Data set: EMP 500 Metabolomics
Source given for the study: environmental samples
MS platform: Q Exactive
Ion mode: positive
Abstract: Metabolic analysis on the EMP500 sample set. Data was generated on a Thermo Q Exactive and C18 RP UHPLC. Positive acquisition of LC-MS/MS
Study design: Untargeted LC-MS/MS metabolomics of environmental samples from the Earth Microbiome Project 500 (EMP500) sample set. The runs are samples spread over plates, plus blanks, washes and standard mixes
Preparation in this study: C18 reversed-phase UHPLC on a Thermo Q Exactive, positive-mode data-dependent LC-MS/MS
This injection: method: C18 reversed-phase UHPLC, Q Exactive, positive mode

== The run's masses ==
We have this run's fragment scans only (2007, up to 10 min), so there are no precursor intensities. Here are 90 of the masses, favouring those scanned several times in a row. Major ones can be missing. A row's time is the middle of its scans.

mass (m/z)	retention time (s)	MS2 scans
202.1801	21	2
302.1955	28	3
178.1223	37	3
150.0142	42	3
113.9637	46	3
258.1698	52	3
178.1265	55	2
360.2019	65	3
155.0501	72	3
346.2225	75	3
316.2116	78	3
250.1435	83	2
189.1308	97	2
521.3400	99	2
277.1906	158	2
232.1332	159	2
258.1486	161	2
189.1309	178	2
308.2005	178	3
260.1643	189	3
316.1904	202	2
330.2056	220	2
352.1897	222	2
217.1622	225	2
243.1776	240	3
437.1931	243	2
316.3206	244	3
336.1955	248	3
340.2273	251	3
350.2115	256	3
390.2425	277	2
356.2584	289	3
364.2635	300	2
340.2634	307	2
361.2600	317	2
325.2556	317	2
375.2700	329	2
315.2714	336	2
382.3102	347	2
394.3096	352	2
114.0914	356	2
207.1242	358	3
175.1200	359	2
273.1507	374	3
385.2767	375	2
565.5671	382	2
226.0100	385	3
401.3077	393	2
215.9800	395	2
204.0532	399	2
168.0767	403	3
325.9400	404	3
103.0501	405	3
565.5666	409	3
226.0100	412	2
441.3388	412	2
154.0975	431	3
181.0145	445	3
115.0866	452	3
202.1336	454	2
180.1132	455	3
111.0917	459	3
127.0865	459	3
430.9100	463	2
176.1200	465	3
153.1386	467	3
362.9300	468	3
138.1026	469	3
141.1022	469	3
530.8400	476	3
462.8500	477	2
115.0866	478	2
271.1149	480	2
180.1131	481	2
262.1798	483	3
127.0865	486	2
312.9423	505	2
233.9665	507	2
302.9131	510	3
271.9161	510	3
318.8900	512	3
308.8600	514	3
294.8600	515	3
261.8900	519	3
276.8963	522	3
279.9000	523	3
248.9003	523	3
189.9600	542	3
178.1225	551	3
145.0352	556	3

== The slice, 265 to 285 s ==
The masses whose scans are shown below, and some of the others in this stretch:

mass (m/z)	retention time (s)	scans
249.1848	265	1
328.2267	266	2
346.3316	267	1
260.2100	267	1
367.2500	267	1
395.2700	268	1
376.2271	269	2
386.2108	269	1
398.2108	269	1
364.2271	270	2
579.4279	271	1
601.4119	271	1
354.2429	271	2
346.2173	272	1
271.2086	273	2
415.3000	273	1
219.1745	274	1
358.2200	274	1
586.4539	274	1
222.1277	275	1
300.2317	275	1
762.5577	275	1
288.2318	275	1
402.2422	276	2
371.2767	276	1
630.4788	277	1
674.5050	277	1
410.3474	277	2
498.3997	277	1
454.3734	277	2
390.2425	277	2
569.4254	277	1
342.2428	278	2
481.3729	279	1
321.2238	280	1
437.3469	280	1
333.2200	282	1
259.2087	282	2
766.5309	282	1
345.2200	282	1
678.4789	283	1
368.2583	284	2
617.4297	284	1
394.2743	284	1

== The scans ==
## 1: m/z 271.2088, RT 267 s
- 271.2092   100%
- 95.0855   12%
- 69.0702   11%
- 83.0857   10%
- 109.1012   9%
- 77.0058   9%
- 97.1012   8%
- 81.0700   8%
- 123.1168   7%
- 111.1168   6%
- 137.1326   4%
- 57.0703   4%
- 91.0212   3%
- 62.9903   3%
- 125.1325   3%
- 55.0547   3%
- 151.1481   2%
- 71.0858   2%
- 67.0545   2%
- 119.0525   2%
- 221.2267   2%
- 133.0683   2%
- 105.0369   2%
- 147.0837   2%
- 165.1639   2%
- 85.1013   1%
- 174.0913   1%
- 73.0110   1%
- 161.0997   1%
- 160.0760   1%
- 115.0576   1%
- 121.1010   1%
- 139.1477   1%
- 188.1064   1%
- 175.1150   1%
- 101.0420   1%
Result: Ion formula C16H31OS+; adduct and structure open.
Peak formulas, by exact mass:
  55.0547 C4H7+
  57.0703 C4H9+
  62.9903 CH3OS+
  67.0545 C5H7+
  69.0702 C5H9+
  71.0858 C5H11+
  73.0110 C3H5S+
  77.0058 C2H5OS+
  81.0700 C6H9+
  83.0857 C6H11+
  85.1013 C6H13+
  91.0212 C3H7OS+
  95.0855 C7H11+
  97.1012 C7H13+
  101.0420 C5H9S+
  105.0369 C4H9OS+
  109.1012 C8H13+
  111.1168 C8H15+
  115.0576 C6H11S+
  119.0525 C5H11OS+
  121.1010 C9H13+
  123.1168 C9H15+
  125.1325 C9H17+
  133.0683 C6H13OS+
  137.1326 C10H17+
  139.1477 C10H19+
  147.0837 C7H15OS+
  151.1481 C11H19+
  161.0997 C8H17OS+
  165.1639 C12H21+
  175.1150 C9H19OS+ loss of C7H12
  221.2267 C16H29+ loss of H2OS
  271.2092 C16H31OS+ precursor

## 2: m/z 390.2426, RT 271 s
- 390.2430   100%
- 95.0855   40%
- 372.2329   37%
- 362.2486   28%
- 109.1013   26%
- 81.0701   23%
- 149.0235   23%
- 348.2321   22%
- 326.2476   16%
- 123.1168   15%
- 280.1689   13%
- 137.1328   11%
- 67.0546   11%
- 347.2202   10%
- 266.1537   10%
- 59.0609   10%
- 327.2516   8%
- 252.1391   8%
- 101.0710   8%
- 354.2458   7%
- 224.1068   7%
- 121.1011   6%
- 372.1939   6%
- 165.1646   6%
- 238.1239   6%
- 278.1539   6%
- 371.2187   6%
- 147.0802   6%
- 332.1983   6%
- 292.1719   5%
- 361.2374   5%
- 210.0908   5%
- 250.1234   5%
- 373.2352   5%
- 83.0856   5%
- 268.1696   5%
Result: Tentative composition C26H32NO2+.
Peak formulas, by exact mass:
  67.0546 C5H7+
  81.0701 C6H9+
  83.0856 C6H11+
  95.0855 C7H11+
  109.1013 C8H13+
  121.1011 C9H13+
  123.1168 C9H15+
  137.1328 C10H17+
  147.0802 C10H11O+
  165.1646 C12H21+
  210.0908 C14H12NO+
  224.1068 C15H14NO+
  238.1239 C16H16NO+
  250.1234 C17H16NO+
  252.1391 C17H18NO+
  266.1537 C18H20NO+
  268.1696 C18H22NO+
  278.1539 C19H20NO+
  280.1689 C19H22NO+
  348.2321 C24H30NO+ loss of C2H2O
  362.2486 C25H32NO+ loss of CO
  372.2329 C26H30NO+ loss of H2O
  390.2430 C26H32NO2+ precursor

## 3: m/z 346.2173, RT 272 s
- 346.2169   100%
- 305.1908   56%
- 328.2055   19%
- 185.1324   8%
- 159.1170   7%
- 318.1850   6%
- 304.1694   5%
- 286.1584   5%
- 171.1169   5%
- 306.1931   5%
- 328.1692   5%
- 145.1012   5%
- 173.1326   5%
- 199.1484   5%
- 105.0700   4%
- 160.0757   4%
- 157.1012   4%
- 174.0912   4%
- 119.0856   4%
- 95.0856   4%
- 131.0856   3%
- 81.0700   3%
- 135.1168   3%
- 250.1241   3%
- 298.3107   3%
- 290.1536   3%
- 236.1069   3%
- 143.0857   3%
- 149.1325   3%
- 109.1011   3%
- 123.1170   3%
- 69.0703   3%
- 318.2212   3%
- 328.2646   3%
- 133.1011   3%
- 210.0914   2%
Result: Tentative composition C24H28NO+. This ion alone may not settle the call.
Peak formulas, by exact mass:
  69.0703 C5H9+
  81.0700 C6H9+
  95.0856 C7H11+
  105.0700 C8H9+
  109.1011 C8H13+
  119.0856 C9H11+
  123.1170 C9H15+
  131.0856 C10H11+
  133.1011 C10H13+
  135.1168 C10H15+
  143.0857 C11H11+
  145.1012 C11H13+
  149.1325 C11H17+
  157.1012 C12H13+
  159.1170 C12H15+
  160.0757 C10H10NO+
  171.1169 C13H15+
  173.1326 C13H17+
  174.0912 C11H12NO+
  185.1324 C14H17+
  199.1484 C15H19+
  210.0914 C14H12NO+
  236.1069 C16H14NO+
  286.1584 C21H20N+ loss of C3H8O
  290.1536 C20H20NO+ loss of C4H8
  304.1694 C21H22NO+ loss of C3H6
  305.1908 C22H25O+ loss of C2H3N
  318.1850 C22H24NO+ loss of C2H4
  318.2212 C23H28N+ loss of CO
  328.2055 C24H26N+ loss of H2O
  346.2169 C24H28NO+ precursor

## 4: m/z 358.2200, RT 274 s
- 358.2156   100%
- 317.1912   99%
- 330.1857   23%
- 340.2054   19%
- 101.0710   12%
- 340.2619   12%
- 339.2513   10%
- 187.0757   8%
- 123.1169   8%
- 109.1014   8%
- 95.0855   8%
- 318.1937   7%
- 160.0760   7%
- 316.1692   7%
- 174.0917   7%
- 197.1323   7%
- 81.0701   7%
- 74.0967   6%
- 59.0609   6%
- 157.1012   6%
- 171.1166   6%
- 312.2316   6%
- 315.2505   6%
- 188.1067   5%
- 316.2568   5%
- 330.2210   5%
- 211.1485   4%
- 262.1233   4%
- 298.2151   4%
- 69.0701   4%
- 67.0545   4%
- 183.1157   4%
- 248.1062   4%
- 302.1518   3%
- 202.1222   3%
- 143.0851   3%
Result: Low-mass fragments fit 171.1166 C13H15+, 157.1012 C12H13+, 123.1169 C9H15+, 109.1014 C8H13+, 101.0710 C4H9N2O+, 95.0855 C7H11+, 81.0701 C6H9+, 74.0967 C4H12N+, 59.0609 C2H7N2+. Formula: undetermined. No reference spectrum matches.

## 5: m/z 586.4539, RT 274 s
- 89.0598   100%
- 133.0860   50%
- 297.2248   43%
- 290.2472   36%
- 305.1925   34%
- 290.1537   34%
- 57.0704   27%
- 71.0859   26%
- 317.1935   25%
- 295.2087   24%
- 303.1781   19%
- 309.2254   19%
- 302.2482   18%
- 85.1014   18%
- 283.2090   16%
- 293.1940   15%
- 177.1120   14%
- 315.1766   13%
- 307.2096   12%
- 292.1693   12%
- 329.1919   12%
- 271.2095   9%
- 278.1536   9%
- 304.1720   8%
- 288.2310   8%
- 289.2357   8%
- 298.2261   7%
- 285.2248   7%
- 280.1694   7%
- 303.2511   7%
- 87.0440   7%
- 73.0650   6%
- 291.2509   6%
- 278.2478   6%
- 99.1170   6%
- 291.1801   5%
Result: Tentative composition C29H64NO10+.
Peak formulas, by exact mass:
  57.0704 C4H9+
  71.0859 C5H11+
  73.0650 C4H9O+
  85.1014 C6H13+
  87.0440 C4H7O2+
  89.0598 C4H9O2+
  99.1170 C7H15+
  133.0860 C6H13O3+
  177.1120 C8H17O4+
  278.2478 C18H32NO+
  290.2472 C19H32NO+
  291.1801 C14H27O6+
  302.2482 C20H32NO+

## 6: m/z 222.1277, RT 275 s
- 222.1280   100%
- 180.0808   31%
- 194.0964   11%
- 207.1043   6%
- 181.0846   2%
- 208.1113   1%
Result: C16H16N+; most likely C16H15N as [M+H]+. No structure assigned. Likely class: Indoles and derivatives.
Possible structures for C16H15N [M+H]+ (probability):
  7% 2,3,4,11-tetrahydro-1H-benzo[a]carbazole, c1ccc2c(c1)[nH]c1c3c(ccc12)CCCC3
  6% 7,8,9,10-tetrahydro-5H-benzo[b]carbazole, c1ccc2c(c1)[nH]c1cc3c(cc12)CCCC3
  4% CC1CCc2ccc3c([nH]c4ccccc43)c21 (in silico)
  3% CC1CCn2c3ccccc3c3cccc1c32 (in silico)
  80% not listed
Peak formulas, by exact mass:
  180.0808 C13H10N+ loss of C3H6
  194.0964 C14H12N+ loss of C2H4
  207.1043 C15H13N+•
  222.1280 C16H16N+ precursor

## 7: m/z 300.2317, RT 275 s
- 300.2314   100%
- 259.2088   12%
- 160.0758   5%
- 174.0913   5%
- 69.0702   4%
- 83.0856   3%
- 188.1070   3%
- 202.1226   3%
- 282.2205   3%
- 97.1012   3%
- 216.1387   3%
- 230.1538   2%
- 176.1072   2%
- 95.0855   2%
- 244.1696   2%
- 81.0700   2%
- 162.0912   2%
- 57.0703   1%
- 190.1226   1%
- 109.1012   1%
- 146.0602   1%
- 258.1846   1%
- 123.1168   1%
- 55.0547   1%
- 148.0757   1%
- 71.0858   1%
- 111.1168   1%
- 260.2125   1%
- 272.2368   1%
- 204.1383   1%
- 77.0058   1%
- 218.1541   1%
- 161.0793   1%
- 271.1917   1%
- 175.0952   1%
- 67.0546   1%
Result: Tentative composition C20H30NO+.
Peak formulas, by exact mass:
  55.0547 C4H7+
  57.0703 C4H9+
  67.0546 C5H7+
  69.0702 C5H9+
  71.0858 C5H11+
  81.0700 C6H9+
  83.0856 C6H11+
  95.0855 C7H11+
  97.1012 C7H13+
  109.1012 C8H13+
  111.1168 C8H15+
  123.1168 C9H15+
  146.0602 C9H8NO+
  148.0757 C9H10NO+
  160.0758 C10H10NO+
  162.0912 C10H12NO+
  174.0913 C11H12NO+
  176.1072 C11H14NO+
  188.1070 C12H14NO+
  190.1226 C12H16NO+
  202.1226 C13H16NO+ loss of C7H14
  204.1383 C13H18NO+ loss of C7H12
  216.1387 C14H18NO+ loss of C6H12
  218.1541 C14H20NO+ loss of C6H10
  230.1538 C15H20NO+ loss of C5H10
  244.1696 C16H22NO+ loss of C4H8
  258.1846 C17H24NO+ loss of C3H6
  272.2368 C19H30N+ loss of CO
  300.2314 C20H30NO+ precursor

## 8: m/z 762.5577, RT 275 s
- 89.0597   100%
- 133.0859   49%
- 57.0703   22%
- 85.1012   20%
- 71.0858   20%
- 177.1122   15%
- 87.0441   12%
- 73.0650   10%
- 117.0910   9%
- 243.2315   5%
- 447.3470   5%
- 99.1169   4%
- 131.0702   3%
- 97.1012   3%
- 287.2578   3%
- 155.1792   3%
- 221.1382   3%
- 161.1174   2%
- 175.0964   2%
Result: C37H80NO14+; most likely C37H76O14 as [M+NH4]+. No structure assigned. Likely class: Organooxygen compounds.
Possible structures for C37H76O14 [M+NH4]+ (probability):
  46% CCCCCCCCCCCOCCOCCOCCOCCOCCOCCOCCOCCOCCOCCOCCOCCOCCO
  54% not listed
Peak formulas, by exact mass:
  57.0703 C4H9+
  71.0858 C5H11+
  73.0650 C4H9O+
  85.1012 C6H13+
  87.0441 C4H7O2+
  89.0597 C4H9O2+
  99.1169 C7H15+
  117.0910 C6H13O2+
  133.0859 C6H13O3+
  177.1122 C8H17O4+
  243.2315 C15H31O2+

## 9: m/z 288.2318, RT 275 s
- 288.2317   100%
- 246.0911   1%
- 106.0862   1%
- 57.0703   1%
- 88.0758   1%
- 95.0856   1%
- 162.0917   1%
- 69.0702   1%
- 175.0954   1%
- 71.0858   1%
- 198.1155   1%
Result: Tentative composition C19H30NO+. This ion alone may not settle the call.
Peak formulas, by exact mass:
  57.0703 C4H9+
  69.0702 C5H9+
  71.0858 C5H11+
  88.0758 C4H10NO+
  95.0856 C7H11+
  162.0917 C10H12NO+
  288.2317 C19H30NO+ precursor

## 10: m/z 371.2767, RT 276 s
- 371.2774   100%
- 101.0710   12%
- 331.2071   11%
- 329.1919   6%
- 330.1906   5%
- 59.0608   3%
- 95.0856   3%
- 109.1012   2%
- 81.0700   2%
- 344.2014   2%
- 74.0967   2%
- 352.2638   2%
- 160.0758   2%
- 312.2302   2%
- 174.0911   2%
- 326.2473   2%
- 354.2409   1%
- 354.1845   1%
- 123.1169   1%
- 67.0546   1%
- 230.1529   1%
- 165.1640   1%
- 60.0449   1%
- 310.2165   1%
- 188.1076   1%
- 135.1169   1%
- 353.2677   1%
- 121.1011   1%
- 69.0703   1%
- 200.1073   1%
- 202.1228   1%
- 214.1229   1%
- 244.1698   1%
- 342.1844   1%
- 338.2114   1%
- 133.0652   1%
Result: Ion formula C19H40NaO5+; adduct and structure open. This ion alone may not settle the call.

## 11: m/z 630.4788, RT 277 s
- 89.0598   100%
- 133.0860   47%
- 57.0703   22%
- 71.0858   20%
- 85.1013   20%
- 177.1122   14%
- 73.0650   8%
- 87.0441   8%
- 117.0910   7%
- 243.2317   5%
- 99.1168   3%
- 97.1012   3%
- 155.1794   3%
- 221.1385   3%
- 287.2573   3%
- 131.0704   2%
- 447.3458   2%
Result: [M+NH4]+ of C31H64O11; a weak lead is CCCCCCCCCCCOCCOCCOCCOCCOCCOCCOCCOCCOCCOCCO or something close to it.
Peak formulas, by exact mass:
  57.0703 C4H9+
  71.0858 C5H11+
  73.0650 C4H9O+
  85.1013 C6H13+
  87.0441 C4H7O2+
  89.0598 C4H9O2+
  117.0910 C6H13O2+
  133.0860 C6H13O3+
  177.1122 C8H17O4+
  243.2317 C15H31O2+

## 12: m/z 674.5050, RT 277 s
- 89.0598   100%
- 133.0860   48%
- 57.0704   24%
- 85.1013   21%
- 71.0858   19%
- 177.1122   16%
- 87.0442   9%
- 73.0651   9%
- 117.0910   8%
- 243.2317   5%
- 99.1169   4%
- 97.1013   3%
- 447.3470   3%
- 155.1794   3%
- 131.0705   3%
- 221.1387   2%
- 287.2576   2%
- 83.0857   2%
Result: [M+NH4]+ of C33H68O12; a weak lead is CCCCCCCCCCCOCCOCCOCCOCCOCCOCCOCCOCCOCCOCCOCCO or something close to it. Likely class: Organooxygen compounds.
Peak formulas, by exact mass:
  57.0704 C4H9+
  71.0858 C5H11+
  73.0651 C4H9O+
  85.1013 C6H13+
  87.0442 C4H7O2+
  89.0598 C4H9O2+
  117.0910 C6H13O2+
  133.0860 C6H13O3+
  177.1122 C8H17O4+
  243.2317 C15H31O2+

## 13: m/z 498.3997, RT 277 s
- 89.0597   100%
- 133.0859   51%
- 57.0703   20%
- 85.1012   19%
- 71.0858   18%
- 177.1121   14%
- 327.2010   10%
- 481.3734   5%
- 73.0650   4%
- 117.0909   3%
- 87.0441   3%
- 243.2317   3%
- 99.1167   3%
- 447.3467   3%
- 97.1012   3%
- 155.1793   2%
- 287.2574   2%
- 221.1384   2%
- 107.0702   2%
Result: [M+NH4]+ of C25H52O8; a weak lead is CCCCCCCCCCCOCCOCCOCCOCCOCCOCCOCCO or something close to it.
Peak formulas, by exact mass:
  57.0703 C4H9+
  71.0858 C5H11+
  73.0650 C4H9O+
  85.1012 C6H13+
  89.0597 C4H9O2+
  133.0859 C6H13O3+
  177.1121 C8H17O4+
  327.2010 C14H31O8+
  481.3734 C25H53O8+ loss of NH3

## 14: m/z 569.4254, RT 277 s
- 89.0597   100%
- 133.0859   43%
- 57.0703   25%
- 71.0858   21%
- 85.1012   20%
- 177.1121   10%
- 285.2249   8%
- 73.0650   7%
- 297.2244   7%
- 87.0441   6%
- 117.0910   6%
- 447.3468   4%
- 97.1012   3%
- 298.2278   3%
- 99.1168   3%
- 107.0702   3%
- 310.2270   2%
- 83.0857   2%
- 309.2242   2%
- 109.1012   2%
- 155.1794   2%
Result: [M+H]+ of C29H60O10; a weak lead is CCCCCCCCCCCOCCOCCOCCOCCOCCOCCOCCOCCOCCO or something close to it. Likely class: Organooxygen compounds.
Peak formulas, by exact mass:
  57.0703 C4H9+
  71.0858 C5H11+
  73.0650 C4H9O+
  85.1012 C6H13+
  87.0441 C4H7O2+
  89.0597 C4H9O2+
  117.0910 C6H13O2+
  133.0859 C6H13O3+
  177.1121 C8H17O4+

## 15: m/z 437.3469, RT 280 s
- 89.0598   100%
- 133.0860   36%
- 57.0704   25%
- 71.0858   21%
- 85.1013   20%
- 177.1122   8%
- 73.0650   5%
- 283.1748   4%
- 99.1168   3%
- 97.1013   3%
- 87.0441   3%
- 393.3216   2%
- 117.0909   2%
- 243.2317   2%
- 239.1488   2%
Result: [M+H]+ of C23H48O7; a weak lead is CCCCCCCCCCCOCCOCCOCCOCCOCCOCCO or something close to it.
Peak formulas, by exact mass:
  57.0704 C4H9+
  71.0858 C5H11+
  73.0650 C4H9O+
  85.1013 C6H13+
  89.0598 C4H9O2+
  133.0860 C6H13O3+
  177.1122 C8H17O4+

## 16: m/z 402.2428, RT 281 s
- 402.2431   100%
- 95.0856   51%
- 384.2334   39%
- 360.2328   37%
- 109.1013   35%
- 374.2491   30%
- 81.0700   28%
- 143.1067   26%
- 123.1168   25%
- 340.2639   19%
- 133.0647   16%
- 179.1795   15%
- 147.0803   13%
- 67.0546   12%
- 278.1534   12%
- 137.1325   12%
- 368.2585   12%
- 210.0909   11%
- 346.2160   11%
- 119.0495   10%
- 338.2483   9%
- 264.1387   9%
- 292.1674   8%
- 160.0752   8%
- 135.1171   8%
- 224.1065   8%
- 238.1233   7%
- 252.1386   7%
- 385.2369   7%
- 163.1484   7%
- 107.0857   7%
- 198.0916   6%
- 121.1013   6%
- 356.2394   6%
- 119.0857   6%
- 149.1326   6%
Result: Tentative composition C27H32NO2+.
Peak formulas, by exact mass:
  67.0546 C5H7+
  81.0700 C6H9+
  95.0856 C7H11+
  107.0857 C8H11+
  109.1013 C8H13+
  119.0495 C8H7O+
  119.0857 C9H11+
  121.1013 C9H13+
  123.1168 C9H15+
  133.0647 C9H9O+
  135.1171 C10H15+
  137.1325 C10H17+
  143.1067 C8H15O2+
  147.0803 C10H11O+
  149.1326 C11H17+
  160.0752 C10H10NO+
  163.1484 C12H19+
  179.1795 C13H23+
  198.0916 C13H12NO+
  210.0909 C14H12NO+
  224.1065 C15H14NO+
  238.1233 C16H16NO+
  252.1386 C17H18NO+
  264.1387 C18H18NO+
  278.1534 C19H20NO+
  346.2160 C24H28NO+ loss of C3H4O
  360.2328 C25H30NO+ loss of C2H2O
  374.2491 C26H32NO+ loss of CO
  384.2334 C27H30NO+ loss of H2O
  402.2431 C27H32NO2+ precursor

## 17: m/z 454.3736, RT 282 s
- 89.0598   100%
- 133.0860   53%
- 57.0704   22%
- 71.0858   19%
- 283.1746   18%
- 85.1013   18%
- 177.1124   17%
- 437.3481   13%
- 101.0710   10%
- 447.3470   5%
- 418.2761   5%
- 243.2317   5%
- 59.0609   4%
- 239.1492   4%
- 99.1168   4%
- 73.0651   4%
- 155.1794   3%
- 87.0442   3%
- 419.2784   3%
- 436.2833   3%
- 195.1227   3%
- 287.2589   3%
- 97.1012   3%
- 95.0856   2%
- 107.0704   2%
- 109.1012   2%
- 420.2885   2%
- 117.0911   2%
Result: Elutes with scan 15, and the two masses fit one molecule, C23H48O7, as [M+H]+ there and [M+NH4]+ here. [M+NH4]+ of C23H48O7; a weak lead is CCCCCCCCCCCOCCOCCOCCOCCOCCOCCO or something close to it. Likely class: Organooxygen compounds.
Peak formulas, by exact mass:
  57.0704 C4H9+
  71.0858 C5H11+
  85.1013 C6H13+
  89.0598 C4H9O2+
  133.0860 C6H13O3+
  177.1124 C8H17O4+
  239.1492 C10H23O6+
  243.2317 C15H31O2+
  283.1746 C12H27O7+
  437.3481 C23H49O7+ loss of NH3

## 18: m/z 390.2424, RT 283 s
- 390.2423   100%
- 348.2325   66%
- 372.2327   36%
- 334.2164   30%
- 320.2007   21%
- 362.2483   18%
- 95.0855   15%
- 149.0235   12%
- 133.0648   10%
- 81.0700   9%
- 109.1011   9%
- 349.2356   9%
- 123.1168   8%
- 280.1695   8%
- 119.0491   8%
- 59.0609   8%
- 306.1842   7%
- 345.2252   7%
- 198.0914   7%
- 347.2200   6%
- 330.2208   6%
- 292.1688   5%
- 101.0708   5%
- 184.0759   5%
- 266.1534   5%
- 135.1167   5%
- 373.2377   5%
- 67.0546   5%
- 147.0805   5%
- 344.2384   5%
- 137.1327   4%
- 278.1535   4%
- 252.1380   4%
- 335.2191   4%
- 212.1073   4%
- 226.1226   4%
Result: Tentative composition C26H32NO2+.
Peak formulas, by exact mass:
  67.0546 C5H7+
  81.0700 C6H9+
  95.0855 C7H11+
  109.1011 C8H13+
  119.0491 C8H7O+
  123.1168 C9H15+
  133.0648 C9H9O+
  135.1167 C10H15+
  137.1327 C10H17+
  147.0805 C10H11O+
  184.0759 C12H10NO+
  198.0914 C13H12NO+
  212.1073 C14H14NO+
  226.1226 C15H16NO+
  252.1380 C17H18NO+
  266.1534 C18H20NO+
  278.1535 C19H20NO+
  280.1695 C19H22NO+
  292.1688 C20H22NO+ loss of C6H10O
  306.1842 C21H24NO+ loss of C5H8O
  320.2007 C22H26NO+ loss of C4H6O
  330.2208 C24H28N+ loss of C2H4O2
  334.2164 C23H28NO+ loss of C3H4O
  344.2384 C25H30N+ loss of CH2O2
  348.2325 C24H30NO+ loss of C2H2O
  362.2483 C25H32NO+ loss of CO
  372.2327 C26H30NO+ loss of H2O
  390.2423 C26H32NO2+ precursor

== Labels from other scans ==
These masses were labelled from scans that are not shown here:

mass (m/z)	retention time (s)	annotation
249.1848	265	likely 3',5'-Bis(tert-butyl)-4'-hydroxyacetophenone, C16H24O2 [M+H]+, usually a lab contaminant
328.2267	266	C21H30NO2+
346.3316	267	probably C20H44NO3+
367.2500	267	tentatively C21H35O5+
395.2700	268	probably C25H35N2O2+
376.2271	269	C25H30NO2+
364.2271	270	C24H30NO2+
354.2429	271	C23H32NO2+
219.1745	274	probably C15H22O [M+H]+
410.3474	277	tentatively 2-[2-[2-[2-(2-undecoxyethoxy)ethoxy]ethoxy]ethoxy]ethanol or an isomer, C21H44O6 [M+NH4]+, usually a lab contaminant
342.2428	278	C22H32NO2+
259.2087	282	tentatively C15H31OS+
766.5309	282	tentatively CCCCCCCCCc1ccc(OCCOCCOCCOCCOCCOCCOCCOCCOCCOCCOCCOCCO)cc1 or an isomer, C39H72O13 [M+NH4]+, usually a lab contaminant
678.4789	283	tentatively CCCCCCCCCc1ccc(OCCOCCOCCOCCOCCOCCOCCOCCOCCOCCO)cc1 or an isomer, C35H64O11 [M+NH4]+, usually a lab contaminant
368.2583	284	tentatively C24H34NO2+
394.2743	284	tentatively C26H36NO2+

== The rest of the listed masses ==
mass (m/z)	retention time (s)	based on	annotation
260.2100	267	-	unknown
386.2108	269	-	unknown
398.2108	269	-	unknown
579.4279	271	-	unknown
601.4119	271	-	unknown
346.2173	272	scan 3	tentatively C24H28NO+
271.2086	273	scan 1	C16H31OS+
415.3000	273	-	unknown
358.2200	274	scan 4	unknown
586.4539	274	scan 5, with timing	probably [M+NH4]+ of the molecule that gives 569.4254 (tentatively CCCCCCCCCCCOCCOCCOCCOCCOCCOCCOCCOCCOCCO or an isomer), usually a lab contaminant
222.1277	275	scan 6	probably C16H15N [M+H]+
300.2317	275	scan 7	tentatively C20H30NO+
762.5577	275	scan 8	probably C37H76O14 [M+NH4]+
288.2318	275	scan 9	tentatively C19H30NO+
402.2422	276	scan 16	tentatively C27H32NO2+
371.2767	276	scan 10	probably C19H40NaO5+
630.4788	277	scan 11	tentatively CCCCCCCCCCCOCCOCCOCCOCCOCCOCCOCCOCCOCCOCCO or an isomer, C31H64O11 [M+NH4]+, usually a lab contaminant
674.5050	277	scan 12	tentatively CCCCCCCCCCCOCCOCCOCCOCCOCCOCCOCCOCCOCCOCCOCCO or an isomer, C33H68O12 [M+NH4]+, usually a lab contaminant
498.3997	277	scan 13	tentatively CCCCCCCCCCCOCCOCCOCCOCCOCCOCCOCCO or an isomer, C25H52O8 [M+NH4]+, usually a lab contaminant
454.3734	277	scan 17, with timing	probably [M+NH4]+ of the molecule that gives 437.3469 (tentatively CCCCCCCCCCCOCCOCCOCCOCCOCCOCCO or an isomer), usually a lab contaminant
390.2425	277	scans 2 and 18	tentatively C26H32NO2+
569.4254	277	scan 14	tentatively CCCCCCCCCCCOCCOCCOCCOCCOCCOCCOCCOCCOCCO or an isomer, C29H60O10 [M+H]+, usually a lab contaminant
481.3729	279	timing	probably [M+H]+ of the molecule that gives 498.3997 (tentatively CCCCCCCCCCCOCCOCCOCCOCCOCCOCCOCCO or an isomer), usually a lab contaminant
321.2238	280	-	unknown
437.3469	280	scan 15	tentatively CCCCCCCCCCCOCCOCCOCCOCCOCCOCCO or an isomer, C23H48O7 [M+H]+, usually a lab contaminant
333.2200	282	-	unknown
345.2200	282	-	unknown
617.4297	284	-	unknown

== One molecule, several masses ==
- At 277 s, 2 masses probably come from one molecule, tentatively CCCCCCCCCCCOCCOCCOCCOCCOCCOCCOCCO or an isomer (C25H52O8), usually a lab contaminant: 498.3997 [M+NH4]+ and 481.3729 [M+H]+.
- At 277 s, 2 masses probably come from one molecule, tentatively CCCCCCCCCCCOCCOCCOCCOCCOCCOCCOCCOCCOCCO or an isomer (C29H60O10), usually a lab contaminant: 569.4254 [M+H]+ and 586.4539 [M+NH4]+.
- At 280 s, 2 masses probably come from one molecule, tentatively CCCCCCCCCCCOCCOCCOCCOCCOCCOCCO or an isomer (C23H48O7), usually a lab contaminant: 437.3469 [M+H]+ and 454.3734 [M+NH4]+.